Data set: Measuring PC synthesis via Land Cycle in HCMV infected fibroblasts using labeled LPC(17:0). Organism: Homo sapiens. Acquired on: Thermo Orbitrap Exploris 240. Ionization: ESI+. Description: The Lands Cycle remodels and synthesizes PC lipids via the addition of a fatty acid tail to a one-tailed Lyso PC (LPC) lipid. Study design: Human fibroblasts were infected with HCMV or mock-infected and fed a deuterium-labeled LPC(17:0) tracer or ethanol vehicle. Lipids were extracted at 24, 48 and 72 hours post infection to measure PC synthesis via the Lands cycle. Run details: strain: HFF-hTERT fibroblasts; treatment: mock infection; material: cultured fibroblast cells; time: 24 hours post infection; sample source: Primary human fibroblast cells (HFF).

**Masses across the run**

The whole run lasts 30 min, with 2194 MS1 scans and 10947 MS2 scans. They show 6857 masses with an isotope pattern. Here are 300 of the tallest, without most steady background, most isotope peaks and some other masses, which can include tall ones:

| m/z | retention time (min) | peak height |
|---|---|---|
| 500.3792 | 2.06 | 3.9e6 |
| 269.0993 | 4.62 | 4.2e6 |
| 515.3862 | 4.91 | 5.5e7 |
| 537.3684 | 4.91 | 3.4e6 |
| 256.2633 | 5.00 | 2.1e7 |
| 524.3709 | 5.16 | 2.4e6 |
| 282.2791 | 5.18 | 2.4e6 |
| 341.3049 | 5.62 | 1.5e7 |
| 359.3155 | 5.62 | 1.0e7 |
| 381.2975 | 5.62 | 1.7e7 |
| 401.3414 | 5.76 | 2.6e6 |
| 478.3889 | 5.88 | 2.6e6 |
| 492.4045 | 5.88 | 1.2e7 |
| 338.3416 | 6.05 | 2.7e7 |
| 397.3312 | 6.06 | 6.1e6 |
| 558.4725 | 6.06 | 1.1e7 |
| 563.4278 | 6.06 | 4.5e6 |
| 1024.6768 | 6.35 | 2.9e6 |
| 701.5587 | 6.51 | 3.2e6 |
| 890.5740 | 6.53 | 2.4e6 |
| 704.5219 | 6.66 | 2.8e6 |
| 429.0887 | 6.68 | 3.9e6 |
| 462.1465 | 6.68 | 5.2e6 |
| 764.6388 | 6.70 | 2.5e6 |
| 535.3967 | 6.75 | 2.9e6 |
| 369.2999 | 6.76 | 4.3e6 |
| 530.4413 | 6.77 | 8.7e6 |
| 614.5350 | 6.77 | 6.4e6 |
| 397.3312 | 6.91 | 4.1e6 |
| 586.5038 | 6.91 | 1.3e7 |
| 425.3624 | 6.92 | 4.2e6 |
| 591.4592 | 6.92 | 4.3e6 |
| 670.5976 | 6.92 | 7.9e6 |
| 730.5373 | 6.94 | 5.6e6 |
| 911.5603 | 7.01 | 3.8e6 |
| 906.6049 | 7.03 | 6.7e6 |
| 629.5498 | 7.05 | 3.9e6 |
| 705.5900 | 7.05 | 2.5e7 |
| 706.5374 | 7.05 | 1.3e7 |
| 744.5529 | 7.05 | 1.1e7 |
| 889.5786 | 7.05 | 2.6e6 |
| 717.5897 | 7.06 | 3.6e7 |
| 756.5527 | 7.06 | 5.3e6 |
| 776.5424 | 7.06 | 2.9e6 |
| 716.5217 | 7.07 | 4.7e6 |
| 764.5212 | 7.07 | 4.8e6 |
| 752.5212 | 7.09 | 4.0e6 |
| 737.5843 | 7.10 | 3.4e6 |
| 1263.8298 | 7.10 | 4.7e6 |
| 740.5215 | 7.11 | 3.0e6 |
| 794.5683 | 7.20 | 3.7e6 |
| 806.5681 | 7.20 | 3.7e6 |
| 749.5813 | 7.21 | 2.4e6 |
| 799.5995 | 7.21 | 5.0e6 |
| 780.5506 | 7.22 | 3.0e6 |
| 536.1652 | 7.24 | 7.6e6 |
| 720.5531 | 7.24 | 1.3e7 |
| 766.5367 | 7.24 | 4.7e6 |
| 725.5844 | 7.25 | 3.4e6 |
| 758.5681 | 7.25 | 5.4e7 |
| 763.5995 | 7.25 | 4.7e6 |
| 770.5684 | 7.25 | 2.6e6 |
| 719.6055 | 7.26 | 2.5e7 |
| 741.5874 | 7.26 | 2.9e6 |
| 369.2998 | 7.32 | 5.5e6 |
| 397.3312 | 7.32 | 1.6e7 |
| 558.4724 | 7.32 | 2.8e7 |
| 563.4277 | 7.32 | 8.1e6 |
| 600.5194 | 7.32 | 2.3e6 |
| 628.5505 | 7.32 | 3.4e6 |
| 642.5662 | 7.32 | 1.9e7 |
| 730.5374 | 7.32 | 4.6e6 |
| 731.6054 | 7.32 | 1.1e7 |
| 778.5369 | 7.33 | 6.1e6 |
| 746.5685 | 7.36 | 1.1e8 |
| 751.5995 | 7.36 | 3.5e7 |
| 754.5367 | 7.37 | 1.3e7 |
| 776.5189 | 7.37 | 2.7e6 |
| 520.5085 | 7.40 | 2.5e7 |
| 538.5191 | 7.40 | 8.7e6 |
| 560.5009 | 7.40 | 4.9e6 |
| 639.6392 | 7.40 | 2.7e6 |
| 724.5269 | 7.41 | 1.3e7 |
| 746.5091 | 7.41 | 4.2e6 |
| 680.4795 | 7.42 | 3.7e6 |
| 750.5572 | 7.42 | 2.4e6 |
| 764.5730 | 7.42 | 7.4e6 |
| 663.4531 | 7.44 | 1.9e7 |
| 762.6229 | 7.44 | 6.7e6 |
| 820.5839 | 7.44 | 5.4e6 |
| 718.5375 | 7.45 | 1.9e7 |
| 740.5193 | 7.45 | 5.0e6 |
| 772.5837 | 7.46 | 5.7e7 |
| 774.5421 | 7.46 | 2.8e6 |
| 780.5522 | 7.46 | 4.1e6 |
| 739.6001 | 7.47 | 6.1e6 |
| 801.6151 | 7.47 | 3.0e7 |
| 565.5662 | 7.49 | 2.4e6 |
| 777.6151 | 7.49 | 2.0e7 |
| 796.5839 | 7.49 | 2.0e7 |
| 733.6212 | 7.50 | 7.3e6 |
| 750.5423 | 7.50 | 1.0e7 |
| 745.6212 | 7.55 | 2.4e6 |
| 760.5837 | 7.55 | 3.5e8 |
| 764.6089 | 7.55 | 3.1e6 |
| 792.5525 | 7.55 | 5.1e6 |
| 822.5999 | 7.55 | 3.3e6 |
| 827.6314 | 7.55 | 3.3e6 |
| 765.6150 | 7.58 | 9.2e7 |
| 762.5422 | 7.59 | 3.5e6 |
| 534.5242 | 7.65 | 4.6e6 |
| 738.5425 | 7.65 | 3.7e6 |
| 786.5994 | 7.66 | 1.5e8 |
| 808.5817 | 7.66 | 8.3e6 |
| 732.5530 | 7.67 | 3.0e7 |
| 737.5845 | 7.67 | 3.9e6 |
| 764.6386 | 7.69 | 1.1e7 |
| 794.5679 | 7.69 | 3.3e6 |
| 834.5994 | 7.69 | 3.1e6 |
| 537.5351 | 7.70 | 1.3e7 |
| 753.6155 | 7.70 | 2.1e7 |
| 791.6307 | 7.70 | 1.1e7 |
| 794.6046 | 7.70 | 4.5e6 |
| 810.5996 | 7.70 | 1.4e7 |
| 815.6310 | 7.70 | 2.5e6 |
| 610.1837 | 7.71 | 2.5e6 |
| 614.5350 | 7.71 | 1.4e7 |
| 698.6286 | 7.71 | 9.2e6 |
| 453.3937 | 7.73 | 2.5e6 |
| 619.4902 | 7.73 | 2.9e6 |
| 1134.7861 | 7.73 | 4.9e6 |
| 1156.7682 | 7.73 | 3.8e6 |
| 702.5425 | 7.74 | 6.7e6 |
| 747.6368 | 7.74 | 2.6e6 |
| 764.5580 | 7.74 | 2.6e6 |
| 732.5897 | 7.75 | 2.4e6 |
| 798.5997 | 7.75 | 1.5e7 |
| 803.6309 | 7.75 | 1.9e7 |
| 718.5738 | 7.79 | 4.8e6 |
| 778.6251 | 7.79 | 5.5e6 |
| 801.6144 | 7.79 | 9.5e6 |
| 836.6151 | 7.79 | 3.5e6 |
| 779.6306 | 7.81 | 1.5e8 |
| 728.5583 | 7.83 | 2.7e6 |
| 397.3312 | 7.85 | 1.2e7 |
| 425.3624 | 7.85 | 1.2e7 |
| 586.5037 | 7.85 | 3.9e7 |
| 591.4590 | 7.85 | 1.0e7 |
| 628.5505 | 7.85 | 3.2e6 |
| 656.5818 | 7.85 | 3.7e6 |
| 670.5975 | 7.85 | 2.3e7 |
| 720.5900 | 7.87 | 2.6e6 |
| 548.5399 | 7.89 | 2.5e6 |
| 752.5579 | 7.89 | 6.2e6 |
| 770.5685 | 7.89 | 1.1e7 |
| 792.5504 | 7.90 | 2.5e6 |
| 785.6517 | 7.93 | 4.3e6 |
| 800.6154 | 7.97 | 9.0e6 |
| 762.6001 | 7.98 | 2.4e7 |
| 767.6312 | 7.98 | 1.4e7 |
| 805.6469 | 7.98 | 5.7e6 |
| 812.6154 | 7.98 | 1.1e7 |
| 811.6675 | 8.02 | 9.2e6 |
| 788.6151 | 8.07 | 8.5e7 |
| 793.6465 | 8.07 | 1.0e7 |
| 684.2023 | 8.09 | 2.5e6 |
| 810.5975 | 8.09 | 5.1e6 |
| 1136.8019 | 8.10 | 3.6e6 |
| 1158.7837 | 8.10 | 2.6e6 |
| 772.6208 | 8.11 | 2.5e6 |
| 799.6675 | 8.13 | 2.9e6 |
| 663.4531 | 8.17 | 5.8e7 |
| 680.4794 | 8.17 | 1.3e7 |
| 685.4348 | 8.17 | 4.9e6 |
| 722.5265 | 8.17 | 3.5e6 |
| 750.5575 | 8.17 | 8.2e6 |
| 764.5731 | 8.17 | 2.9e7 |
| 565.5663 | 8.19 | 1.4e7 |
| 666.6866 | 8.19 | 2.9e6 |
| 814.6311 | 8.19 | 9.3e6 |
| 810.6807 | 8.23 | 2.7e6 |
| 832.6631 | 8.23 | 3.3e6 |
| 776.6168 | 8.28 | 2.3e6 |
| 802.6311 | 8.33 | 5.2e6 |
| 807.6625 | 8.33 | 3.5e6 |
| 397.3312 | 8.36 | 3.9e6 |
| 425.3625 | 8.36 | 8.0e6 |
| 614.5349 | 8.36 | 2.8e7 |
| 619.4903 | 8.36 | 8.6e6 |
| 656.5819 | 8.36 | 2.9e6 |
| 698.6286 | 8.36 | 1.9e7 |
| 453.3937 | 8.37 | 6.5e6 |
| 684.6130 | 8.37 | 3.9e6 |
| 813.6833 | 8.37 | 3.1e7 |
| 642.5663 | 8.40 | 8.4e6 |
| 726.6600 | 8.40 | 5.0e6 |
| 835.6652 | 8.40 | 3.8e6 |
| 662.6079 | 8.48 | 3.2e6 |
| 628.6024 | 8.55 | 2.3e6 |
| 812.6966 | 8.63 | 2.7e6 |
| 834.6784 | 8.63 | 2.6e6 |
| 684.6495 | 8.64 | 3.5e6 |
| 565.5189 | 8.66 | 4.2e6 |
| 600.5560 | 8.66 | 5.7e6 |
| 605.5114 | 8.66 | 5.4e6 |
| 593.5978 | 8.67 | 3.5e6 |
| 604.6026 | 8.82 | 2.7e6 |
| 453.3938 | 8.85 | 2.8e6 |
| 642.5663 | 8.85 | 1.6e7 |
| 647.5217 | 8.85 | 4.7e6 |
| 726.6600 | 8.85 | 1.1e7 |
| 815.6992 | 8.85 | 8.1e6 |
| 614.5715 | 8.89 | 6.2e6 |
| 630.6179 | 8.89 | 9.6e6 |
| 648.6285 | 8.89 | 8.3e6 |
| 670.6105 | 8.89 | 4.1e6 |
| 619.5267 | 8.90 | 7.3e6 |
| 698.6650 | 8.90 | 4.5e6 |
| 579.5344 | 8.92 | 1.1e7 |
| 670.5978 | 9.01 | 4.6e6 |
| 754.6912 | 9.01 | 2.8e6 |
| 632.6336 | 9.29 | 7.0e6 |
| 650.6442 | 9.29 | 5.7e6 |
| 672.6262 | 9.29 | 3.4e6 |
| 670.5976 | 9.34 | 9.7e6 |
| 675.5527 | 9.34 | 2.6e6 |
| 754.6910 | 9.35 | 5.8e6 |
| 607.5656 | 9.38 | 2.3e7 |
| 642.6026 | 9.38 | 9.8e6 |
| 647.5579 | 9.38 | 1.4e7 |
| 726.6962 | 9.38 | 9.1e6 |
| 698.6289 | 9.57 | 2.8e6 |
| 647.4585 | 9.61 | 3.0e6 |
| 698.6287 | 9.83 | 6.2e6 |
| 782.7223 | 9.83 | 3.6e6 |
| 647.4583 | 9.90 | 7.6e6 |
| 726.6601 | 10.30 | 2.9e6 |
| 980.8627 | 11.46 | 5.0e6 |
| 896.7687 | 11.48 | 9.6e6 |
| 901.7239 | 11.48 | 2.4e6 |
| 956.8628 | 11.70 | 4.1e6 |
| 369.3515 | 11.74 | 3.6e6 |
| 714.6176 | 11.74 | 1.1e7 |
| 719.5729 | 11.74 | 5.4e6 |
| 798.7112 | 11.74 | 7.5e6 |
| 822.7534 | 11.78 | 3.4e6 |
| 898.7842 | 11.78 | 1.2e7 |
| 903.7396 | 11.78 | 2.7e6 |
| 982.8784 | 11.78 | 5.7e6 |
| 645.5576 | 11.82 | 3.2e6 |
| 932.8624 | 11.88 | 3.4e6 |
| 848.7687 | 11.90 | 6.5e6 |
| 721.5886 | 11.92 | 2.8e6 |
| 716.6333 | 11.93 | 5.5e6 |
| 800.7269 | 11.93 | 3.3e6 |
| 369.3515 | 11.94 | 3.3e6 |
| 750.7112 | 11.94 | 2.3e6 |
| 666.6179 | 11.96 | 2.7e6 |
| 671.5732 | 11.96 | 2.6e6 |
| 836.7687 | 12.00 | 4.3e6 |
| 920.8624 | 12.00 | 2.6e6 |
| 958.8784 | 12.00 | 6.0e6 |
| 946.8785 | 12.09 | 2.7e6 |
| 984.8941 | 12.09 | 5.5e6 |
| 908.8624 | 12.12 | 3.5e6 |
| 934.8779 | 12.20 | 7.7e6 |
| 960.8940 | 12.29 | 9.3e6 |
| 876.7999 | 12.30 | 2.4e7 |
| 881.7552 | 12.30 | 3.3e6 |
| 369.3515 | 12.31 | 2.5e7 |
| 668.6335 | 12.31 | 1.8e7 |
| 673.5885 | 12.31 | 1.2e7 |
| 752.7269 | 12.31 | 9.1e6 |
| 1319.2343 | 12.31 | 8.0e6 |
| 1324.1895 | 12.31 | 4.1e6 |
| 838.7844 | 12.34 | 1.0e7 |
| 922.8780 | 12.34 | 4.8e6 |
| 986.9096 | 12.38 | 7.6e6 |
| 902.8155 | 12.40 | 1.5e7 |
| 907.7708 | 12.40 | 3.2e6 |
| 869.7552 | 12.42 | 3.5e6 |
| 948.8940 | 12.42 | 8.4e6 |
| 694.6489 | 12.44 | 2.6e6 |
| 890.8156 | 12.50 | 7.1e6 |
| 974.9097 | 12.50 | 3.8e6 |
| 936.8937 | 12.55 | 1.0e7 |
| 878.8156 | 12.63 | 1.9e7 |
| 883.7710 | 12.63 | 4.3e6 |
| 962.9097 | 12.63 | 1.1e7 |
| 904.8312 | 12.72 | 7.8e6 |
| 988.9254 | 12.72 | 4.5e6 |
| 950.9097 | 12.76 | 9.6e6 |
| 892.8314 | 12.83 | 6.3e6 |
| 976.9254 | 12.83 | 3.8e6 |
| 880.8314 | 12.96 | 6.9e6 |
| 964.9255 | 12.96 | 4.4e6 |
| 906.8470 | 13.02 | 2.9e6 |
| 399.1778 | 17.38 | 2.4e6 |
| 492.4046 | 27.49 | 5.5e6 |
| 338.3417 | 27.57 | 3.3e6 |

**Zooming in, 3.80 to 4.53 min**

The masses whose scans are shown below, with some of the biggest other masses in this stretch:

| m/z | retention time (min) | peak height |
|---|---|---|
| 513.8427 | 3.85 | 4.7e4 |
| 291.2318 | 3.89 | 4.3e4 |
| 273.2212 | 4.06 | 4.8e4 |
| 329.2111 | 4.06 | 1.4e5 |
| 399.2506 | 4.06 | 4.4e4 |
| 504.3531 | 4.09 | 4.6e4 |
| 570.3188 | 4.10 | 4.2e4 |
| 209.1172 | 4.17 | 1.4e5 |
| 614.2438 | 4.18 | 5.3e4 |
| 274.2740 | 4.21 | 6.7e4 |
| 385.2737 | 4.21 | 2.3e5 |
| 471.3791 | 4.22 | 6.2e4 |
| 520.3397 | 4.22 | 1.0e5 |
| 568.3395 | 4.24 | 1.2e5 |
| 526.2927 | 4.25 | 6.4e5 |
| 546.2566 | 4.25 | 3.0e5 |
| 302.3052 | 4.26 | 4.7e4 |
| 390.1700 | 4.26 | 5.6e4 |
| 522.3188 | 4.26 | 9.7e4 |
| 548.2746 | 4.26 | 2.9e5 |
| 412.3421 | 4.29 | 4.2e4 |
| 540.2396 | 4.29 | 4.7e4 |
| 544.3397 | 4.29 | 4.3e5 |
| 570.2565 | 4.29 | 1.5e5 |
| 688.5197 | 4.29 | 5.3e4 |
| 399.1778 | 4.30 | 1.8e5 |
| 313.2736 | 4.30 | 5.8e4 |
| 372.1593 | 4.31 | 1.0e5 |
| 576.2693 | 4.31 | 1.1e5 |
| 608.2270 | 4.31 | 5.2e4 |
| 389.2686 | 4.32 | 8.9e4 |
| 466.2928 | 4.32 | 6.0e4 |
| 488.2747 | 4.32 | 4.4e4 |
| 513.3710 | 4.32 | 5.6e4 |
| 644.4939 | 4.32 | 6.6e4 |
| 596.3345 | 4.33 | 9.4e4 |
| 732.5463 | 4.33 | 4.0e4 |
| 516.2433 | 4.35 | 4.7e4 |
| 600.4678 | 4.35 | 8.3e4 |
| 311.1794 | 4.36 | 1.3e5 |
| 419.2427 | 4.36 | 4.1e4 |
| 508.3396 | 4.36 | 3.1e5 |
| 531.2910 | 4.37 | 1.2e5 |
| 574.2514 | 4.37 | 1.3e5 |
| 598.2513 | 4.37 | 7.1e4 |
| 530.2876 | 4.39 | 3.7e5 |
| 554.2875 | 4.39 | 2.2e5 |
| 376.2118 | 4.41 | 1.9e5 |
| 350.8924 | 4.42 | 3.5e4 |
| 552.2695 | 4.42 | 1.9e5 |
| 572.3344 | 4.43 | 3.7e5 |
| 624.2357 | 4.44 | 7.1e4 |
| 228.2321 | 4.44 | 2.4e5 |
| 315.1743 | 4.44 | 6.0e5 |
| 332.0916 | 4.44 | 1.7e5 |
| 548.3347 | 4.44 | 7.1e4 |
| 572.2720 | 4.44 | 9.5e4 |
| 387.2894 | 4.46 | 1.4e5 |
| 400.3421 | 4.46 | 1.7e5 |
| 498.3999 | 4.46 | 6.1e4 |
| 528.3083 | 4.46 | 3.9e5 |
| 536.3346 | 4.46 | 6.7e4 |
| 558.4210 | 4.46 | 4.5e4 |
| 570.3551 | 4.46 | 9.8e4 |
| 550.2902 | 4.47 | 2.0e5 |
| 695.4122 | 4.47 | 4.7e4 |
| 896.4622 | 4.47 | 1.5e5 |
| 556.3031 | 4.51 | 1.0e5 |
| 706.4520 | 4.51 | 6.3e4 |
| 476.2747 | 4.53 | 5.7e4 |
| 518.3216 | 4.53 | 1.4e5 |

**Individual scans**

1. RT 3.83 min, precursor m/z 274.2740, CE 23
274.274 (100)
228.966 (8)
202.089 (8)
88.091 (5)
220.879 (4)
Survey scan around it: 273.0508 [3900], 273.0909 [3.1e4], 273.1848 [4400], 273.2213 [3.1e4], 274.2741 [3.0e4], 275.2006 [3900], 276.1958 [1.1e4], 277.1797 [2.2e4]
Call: Ion formula probably C16H36NO2+.

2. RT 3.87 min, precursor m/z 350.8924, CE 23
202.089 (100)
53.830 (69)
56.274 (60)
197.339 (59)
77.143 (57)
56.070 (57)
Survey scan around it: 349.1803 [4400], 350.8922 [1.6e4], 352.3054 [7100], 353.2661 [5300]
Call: Reads as inorganic or metal-containing ion. This scan alone may not settle the call.

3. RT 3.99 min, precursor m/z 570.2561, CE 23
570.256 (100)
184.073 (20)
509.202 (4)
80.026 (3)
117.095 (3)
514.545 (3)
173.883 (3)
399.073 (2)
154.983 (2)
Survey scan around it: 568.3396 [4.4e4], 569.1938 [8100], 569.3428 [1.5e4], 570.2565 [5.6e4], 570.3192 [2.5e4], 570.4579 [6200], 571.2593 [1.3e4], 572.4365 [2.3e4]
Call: No confident match or formula.

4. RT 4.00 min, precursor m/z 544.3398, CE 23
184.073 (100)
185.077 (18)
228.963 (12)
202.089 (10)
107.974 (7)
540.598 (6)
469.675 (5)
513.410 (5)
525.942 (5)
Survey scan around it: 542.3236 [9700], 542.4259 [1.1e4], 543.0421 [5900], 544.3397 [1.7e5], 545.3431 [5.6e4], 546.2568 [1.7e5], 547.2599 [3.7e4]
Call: Ion formula probably C28H51NO7P+.

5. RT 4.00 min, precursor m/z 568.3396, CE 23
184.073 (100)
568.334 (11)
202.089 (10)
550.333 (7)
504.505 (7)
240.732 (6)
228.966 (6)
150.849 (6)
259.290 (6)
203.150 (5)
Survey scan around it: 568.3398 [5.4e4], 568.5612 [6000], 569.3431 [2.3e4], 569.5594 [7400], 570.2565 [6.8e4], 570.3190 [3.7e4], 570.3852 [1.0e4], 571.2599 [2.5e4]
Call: Tentatively the lipid LPC 22:6 (C30H50NO7P, [M+H]+). This scan alone may not settle the call.

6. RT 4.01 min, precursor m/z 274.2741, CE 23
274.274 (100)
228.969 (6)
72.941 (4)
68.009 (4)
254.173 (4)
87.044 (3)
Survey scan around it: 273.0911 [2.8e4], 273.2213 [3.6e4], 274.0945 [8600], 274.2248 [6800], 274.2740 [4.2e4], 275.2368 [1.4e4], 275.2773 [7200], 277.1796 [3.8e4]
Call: Ion formula probably C16H36NO2+.

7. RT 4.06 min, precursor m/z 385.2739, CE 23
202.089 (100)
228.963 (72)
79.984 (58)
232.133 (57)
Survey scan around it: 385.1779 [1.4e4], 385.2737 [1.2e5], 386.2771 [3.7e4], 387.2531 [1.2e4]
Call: Ion formula probably C25H37O3+. This scan alone may not settle the call. Much of the strong signal is not assigned to this ion.

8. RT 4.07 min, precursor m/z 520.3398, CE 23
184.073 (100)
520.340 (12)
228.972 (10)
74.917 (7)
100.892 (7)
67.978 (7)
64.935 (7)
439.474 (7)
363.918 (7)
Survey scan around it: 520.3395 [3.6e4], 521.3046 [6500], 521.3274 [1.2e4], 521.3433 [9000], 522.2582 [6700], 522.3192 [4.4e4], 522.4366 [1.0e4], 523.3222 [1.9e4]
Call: Tentatively the lipid LPC 18:2 (C26H50NO7P, [M+H]+).

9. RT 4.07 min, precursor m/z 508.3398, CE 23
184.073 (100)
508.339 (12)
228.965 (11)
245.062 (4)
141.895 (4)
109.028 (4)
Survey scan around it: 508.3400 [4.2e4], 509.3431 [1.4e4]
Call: Tentatively the lipid LPC 17:1 (C25H50NO7P, [M+H]+).

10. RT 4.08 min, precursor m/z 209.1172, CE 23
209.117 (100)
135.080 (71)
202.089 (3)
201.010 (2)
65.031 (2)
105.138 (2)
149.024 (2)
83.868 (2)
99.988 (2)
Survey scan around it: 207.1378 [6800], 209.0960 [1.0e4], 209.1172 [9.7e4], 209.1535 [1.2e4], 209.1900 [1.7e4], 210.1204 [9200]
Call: Ion formula probably C12H17O3+.
Candidates for C12H16O3 [M+H]+, with the chance of each:
ethyl 2-(4-methoxyphenyl)propanoate, CCOC(=O)C(C)c1ccc(OC)cc1 12%
not listed 88%

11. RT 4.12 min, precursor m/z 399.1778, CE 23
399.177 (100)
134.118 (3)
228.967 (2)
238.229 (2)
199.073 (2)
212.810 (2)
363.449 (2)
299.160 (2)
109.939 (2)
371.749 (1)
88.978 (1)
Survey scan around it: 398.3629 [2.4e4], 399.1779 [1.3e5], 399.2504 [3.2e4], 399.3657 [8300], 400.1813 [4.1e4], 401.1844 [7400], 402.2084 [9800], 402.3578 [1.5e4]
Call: Ion formula probably C21H28NaO6+. This scan alone may not settle the call.

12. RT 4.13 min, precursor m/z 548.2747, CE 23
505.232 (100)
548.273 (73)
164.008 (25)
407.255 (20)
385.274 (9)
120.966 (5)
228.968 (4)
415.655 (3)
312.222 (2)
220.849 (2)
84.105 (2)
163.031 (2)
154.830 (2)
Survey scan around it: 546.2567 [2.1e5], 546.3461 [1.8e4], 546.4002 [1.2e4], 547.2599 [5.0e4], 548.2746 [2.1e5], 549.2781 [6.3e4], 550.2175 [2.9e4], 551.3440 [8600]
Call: Neutral losses: C2H8NO4P to 407.255. Assigned ions: 505.232 C25H39NaO7P+, 164.008 C2H8NNaO4P+. Tentatively the lipid LPE 22:6 (C27H44NO7P, [M+Na]+).

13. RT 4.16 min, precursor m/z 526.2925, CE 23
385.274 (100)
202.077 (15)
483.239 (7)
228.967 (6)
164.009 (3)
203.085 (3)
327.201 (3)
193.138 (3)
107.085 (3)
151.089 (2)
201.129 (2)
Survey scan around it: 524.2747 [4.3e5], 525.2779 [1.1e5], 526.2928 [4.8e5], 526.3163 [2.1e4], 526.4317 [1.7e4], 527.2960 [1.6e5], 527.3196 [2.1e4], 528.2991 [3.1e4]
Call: Comes out with scan 12, and the two masses fit one molecule, C27H44NO7P, as [M+Na]+ there and [M+H]+ here. Lipid: LPE 22:6 (C27H44NO7P, [M+H]+).

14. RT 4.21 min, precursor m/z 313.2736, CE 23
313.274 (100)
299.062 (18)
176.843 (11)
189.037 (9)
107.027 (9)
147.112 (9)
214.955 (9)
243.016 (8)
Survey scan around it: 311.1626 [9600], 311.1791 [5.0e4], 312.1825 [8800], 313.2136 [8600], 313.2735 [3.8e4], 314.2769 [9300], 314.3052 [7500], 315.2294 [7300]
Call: Ion formula probably C19H37O3+. This scan alone may not settle the call.

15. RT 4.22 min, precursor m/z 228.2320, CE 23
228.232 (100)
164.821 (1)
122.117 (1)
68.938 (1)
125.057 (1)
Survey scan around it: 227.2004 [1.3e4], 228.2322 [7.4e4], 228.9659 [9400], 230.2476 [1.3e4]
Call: Ion formula C14H30NO+; adduct and structure open. This scan alone may not settle the call.

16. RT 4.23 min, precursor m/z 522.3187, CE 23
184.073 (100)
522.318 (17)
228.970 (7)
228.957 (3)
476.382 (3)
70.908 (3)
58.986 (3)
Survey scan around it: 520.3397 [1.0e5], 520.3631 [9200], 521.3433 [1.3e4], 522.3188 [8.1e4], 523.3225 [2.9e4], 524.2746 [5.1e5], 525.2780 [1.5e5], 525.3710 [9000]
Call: Ion formula probably C25H49NO8P+. Class: Glycerophospholipids.

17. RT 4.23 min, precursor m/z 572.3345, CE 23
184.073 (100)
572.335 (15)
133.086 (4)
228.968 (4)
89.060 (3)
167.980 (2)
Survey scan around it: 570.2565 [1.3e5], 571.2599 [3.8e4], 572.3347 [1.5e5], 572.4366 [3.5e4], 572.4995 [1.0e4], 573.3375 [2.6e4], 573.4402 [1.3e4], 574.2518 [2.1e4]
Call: Ion formula probably C29H51NO8P+. This scan alone may not settle the call.

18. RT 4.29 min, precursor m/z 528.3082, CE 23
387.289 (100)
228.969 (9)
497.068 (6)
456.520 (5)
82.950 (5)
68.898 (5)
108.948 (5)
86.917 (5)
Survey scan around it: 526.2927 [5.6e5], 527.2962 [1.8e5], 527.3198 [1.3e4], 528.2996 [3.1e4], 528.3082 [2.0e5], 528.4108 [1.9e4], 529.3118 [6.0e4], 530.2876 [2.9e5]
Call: Lipid: LPE 22:5 (C27H46NO7P, [M+H]+).

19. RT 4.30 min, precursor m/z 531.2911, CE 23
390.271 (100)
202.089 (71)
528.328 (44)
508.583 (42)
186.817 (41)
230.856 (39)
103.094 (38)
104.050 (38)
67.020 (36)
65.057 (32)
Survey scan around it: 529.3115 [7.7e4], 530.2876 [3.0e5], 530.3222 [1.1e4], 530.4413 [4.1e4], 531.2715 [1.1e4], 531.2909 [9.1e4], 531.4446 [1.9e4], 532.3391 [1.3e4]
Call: Ion formula probably C26H45NO8P+. What was isolated is the M+1 isotope of that ion.

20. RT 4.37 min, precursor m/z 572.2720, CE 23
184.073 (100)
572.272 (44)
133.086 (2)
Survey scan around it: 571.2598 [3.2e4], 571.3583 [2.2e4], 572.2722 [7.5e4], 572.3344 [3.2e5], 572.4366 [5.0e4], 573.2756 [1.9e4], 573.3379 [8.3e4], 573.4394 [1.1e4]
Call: Appears at about the same time as scan 18, and the two masses fit one molecule, C27H46NO7P, as [M+H]+ there and [M+2Na-H]+ here. Without that clue: Ranked ion formulas (unconfirmed): C22H49NNaO10P2+, score 0.74. If right, neutral C22H49NO10P2, [M+Na]+. The spectrum may be mixed.

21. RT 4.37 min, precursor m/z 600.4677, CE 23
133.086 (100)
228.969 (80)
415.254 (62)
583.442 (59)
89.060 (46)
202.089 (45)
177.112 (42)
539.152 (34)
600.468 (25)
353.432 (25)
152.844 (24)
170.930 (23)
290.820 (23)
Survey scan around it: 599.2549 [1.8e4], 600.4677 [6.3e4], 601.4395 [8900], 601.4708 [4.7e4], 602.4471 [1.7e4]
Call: Neutral losses: NH3 to 583.442.

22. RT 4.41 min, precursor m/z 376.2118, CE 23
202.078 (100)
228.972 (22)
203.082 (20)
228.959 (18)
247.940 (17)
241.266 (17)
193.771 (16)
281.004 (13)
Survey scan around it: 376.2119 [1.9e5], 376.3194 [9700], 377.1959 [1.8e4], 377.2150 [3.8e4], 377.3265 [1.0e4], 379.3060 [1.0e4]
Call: Ion formula probably C21H30NO5+. Another ion of the same compound would help confirm this.

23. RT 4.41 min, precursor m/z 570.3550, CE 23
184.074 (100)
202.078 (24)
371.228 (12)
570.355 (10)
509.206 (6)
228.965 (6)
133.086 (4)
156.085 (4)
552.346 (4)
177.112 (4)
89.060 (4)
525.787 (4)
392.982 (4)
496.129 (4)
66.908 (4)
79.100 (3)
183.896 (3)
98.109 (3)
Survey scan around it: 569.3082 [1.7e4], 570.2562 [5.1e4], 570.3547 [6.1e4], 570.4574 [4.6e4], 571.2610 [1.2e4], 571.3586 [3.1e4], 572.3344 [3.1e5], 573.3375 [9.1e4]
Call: Peaks explained: 552.346 C30H51NO6P+, 184.074 C5H15NO4P+. Likely formula C30H52NO7P ([M+H]+, ion C30H53NO7P+). The spectrum may be mixed.

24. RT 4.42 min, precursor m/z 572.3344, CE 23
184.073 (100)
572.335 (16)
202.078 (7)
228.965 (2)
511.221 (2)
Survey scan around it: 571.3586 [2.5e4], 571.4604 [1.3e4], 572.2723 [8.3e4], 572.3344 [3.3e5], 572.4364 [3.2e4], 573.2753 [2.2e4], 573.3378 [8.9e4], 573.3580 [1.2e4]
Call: Ion formula probably C29H51NO8P+. This scan alone may not settle the call.

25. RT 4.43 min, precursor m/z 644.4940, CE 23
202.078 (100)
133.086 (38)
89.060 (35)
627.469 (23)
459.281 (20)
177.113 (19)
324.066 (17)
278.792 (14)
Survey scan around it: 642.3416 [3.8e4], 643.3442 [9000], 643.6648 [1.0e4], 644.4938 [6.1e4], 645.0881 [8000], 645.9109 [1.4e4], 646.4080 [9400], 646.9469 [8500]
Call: Neutral losses: NH3 to 627.469. Assigned product ions: 627.469 C32H67O11+, 459.281 C20H43O11+, 133.086 C6H13O3+, 89.060 C4H9O2+. Ion formula C32H70NO11+; adduct and structure open.

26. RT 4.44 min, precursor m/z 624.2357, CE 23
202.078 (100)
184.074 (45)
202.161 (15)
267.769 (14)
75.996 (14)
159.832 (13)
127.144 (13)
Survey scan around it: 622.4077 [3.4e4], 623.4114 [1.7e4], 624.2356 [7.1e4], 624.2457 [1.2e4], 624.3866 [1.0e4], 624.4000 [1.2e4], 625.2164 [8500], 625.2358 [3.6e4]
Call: Ranked ion formulas (unconfirmed): C30H37F3N3O6S+, score 0.15.

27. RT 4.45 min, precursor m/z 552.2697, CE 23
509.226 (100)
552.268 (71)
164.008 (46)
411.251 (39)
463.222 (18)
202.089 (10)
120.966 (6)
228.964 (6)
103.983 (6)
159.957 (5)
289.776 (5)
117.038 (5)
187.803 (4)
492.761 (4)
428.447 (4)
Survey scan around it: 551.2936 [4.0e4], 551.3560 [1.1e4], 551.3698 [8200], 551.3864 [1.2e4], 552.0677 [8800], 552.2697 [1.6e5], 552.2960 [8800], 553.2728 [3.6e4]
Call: Neutral losses: C2H8NO4P to 411.251. Ion formula probably C26H44NNaO8P+.

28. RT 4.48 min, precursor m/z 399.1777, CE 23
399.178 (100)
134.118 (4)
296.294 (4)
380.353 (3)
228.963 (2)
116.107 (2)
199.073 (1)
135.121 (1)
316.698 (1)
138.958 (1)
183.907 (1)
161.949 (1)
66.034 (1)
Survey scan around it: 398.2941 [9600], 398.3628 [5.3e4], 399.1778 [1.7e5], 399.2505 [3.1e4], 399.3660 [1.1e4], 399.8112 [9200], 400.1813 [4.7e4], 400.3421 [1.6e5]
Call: No confident match or formula.

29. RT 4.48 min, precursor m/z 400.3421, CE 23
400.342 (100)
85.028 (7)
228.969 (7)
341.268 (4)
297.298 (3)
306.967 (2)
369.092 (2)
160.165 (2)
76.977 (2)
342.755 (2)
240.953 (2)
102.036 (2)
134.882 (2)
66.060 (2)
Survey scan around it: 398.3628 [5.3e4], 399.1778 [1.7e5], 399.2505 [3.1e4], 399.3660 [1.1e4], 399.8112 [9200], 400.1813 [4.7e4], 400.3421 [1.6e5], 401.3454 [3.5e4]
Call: Neutral losses: C3H9N to 341.268. Peaks explained: 341.268 C20H37O4+, 85.028 C4H5O2+. Ion formula C23H46NO4+; adduct and structure open.

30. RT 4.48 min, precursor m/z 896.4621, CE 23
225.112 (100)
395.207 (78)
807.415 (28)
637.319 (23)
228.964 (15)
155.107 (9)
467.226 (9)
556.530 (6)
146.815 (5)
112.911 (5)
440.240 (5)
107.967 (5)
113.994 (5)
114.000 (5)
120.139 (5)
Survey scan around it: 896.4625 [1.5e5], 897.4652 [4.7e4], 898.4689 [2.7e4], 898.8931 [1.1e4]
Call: Peaks explained: 807.415 C42H63O15+, 467.226 C24H35O9+, 395.207 C21H31O7+, 225.112 C12H17O4+, 155.107 C9H15O2+. Likely formula C45H66O17 ([M+NH4]+, ion C45H70NO17+).

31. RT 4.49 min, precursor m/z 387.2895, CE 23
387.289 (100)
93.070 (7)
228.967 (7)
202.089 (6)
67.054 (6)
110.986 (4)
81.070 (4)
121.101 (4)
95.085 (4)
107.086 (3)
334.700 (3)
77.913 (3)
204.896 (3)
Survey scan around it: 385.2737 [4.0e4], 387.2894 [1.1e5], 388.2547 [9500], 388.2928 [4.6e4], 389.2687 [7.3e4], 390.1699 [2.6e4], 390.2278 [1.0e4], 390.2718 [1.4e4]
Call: This mass peaks at the same time as that of scan 18, whose fragments include this mass, so it may be a piece broken off in the ion source. Without that clue: Ion formula probably C25H39O3+. This scan alone may not settle the call.
Candidates for C25H38O3 [M+H]+, with the chance of each:
COC1(C2CCC3C4C(=O)C=C5CC(O)CCC5(C)C4CCC32C)CCCC1 14%
CCC=CCC=CCC=CCCCCCCCC(=O)C1C(=O)CC(C)CC1=O 5%
not listed 81%

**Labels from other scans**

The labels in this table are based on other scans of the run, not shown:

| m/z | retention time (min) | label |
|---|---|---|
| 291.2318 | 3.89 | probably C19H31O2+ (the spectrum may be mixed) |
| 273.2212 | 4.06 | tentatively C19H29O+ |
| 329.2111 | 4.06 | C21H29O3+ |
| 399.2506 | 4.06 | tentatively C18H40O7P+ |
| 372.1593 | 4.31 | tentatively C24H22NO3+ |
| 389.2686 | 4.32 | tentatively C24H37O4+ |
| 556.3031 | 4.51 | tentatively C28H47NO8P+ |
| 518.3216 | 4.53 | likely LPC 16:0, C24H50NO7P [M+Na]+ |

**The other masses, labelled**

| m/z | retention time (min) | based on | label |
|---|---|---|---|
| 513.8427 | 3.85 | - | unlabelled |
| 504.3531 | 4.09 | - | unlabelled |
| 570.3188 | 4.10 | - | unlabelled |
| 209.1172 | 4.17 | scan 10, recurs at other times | tentatively C12H17O3+ (perhaps background, or a peak's tail) |
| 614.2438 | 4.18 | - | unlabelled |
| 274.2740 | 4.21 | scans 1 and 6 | tentatively C16H36NO2+ |
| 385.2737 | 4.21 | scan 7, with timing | C25H37O3+, probably an in-source fragment of the molecule that gives 526.2927 (LPE 22:6) |
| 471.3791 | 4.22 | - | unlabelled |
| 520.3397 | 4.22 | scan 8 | tentatively LPC 18:2, C26H50NO7P [M+H]+ |
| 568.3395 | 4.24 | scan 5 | tentatively LPC 22:6, C30H50NO7P [M+H]+ |
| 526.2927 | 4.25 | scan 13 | LPE 22:6, C27H44NO7P [M+H]+ |
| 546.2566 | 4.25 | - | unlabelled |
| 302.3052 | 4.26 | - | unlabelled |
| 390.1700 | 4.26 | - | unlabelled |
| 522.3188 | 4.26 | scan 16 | tentatively C25H49NO8P+ |
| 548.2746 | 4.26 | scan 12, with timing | probably [M+Na]+ of the molecule that gives 526.2927 (LPE 22:6) |
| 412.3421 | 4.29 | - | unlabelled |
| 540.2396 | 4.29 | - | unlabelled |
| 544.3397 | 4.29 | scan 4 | tentatively C28H51NO7P+ |
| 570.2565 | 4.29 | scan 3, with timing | probably [M+2Na-H]+ of the molecule that gives 526.2927 (LPE 22:6) |
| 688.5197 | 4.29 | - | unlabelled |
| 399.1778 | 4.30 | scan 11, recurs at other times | tentatively C21H28NaO6+ (perhaps background, or a peak's tail) |
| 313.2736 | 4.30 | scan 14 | tentatively C19H37O3+ |
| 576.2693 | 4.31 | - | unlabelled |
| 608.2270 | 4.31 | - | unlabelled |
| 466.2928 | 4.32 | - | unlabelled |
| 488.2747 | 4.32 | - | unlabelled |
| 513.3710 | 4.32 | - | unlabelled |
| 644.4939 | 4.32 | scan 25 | C32H70NO11+ |
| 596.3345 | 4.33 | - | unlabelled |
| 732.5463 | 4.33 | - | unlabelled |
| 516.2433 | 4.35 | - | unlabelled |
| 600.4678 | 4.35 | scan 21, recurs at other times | unlabelled (perhaps background, or a peak's tail) |
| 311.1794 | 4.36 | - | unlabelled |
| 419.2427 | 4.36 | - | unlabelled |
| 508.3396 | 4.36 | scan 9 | tentatively LPC 17:1, C25H50NO7P [M+H]+, often an added standard |
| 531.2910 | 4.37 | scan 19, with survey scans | probably an isotope peak of 530.2876 |
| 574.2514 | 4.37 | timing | probably [M+2Na-H]+ of the molecule that gives 552.2695 (tentatively C26H44NO8P) |
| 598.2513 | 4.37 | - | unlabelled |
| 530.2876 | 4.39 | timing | probably [M+H]+ of the molecule that gives 552.2695 (tentatively C26H44NO8P) |
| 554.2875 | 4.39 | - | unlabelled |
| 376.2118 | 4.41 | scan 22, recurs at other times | tentatively C21H30NO5+ (perhaps background, or a peak's tail) |
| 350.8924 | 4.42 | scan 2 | probably an inorganic or metal-containing ion |
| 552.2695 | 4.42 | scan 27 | tentatively C26H44NNaO8P+, which with 530.2876 and 574.2514 fits [M+Na]+ of C26H44NO8P |
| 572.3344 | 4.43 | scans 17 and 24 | tentatively C29H51NO8P+ |
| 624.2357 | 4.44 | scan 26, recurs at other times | unlabelled (perhaps background, or a peak's tail) |
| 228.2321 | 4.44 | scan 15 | probably C14H30NO+ |
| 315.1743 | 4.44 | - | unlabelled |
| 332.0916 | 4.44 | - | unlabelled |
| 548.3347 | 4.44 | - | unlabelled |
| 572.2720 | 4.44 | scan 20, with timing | probably [M+2Na-H]+ of the molecule that gives 528.3083 (LPE 22:5) |
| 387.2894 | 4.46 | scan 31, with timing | C25H39O3+, probably an in-source fragment of the molecule that gives 528.3083 (LPE 22:5) |
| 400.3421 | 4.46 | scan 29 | probably C23H46NO4+ |
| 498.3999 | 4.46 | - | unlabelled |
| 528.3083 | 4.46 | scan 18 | LPE 22:5, C27H46NO7P [M+H]+ |
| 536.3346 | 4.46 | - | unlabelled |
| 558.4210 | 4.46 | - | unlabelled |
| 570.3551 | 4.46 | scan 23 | probably C30H52NO7P [M+H]+ (the spectrum may be mixed) |
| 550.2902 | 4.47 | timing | probably [M+Na]+ of the molecule that gives 528.3083 (LPE 22:5) |
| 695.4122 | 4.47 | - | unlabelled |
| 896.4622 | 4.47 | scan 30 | probably C45H66O17 [M+NH4]+ |
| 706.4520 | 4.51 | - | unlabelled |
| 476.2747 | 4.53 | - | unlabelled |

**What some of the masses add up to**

- At 4.25 min, 4 masses probably come from one molecule, LPE 22:6 (C27H44NO7P): 526.2927 [M+H]+, 548.2746 [M+Na]+, 570.2565 [M+2Na-H]+ and 385.2737 fragment.
- At 4.42 min, 3 masses probably come from one molecule, C26H44NO8P: 552.2695 [M+Na]+, 530.2876 [M+H]+ and 574.2514 [M+2Na-H]+.
- At 4.46 min, 4 masses probably come from one molecule, LPE 22:5 (C27H46NO7P): 528.3083 [M+H]+, 550.2902 [M+Na]+, 572.2720 [M+2Na-H]+ and 387.2894 fragment.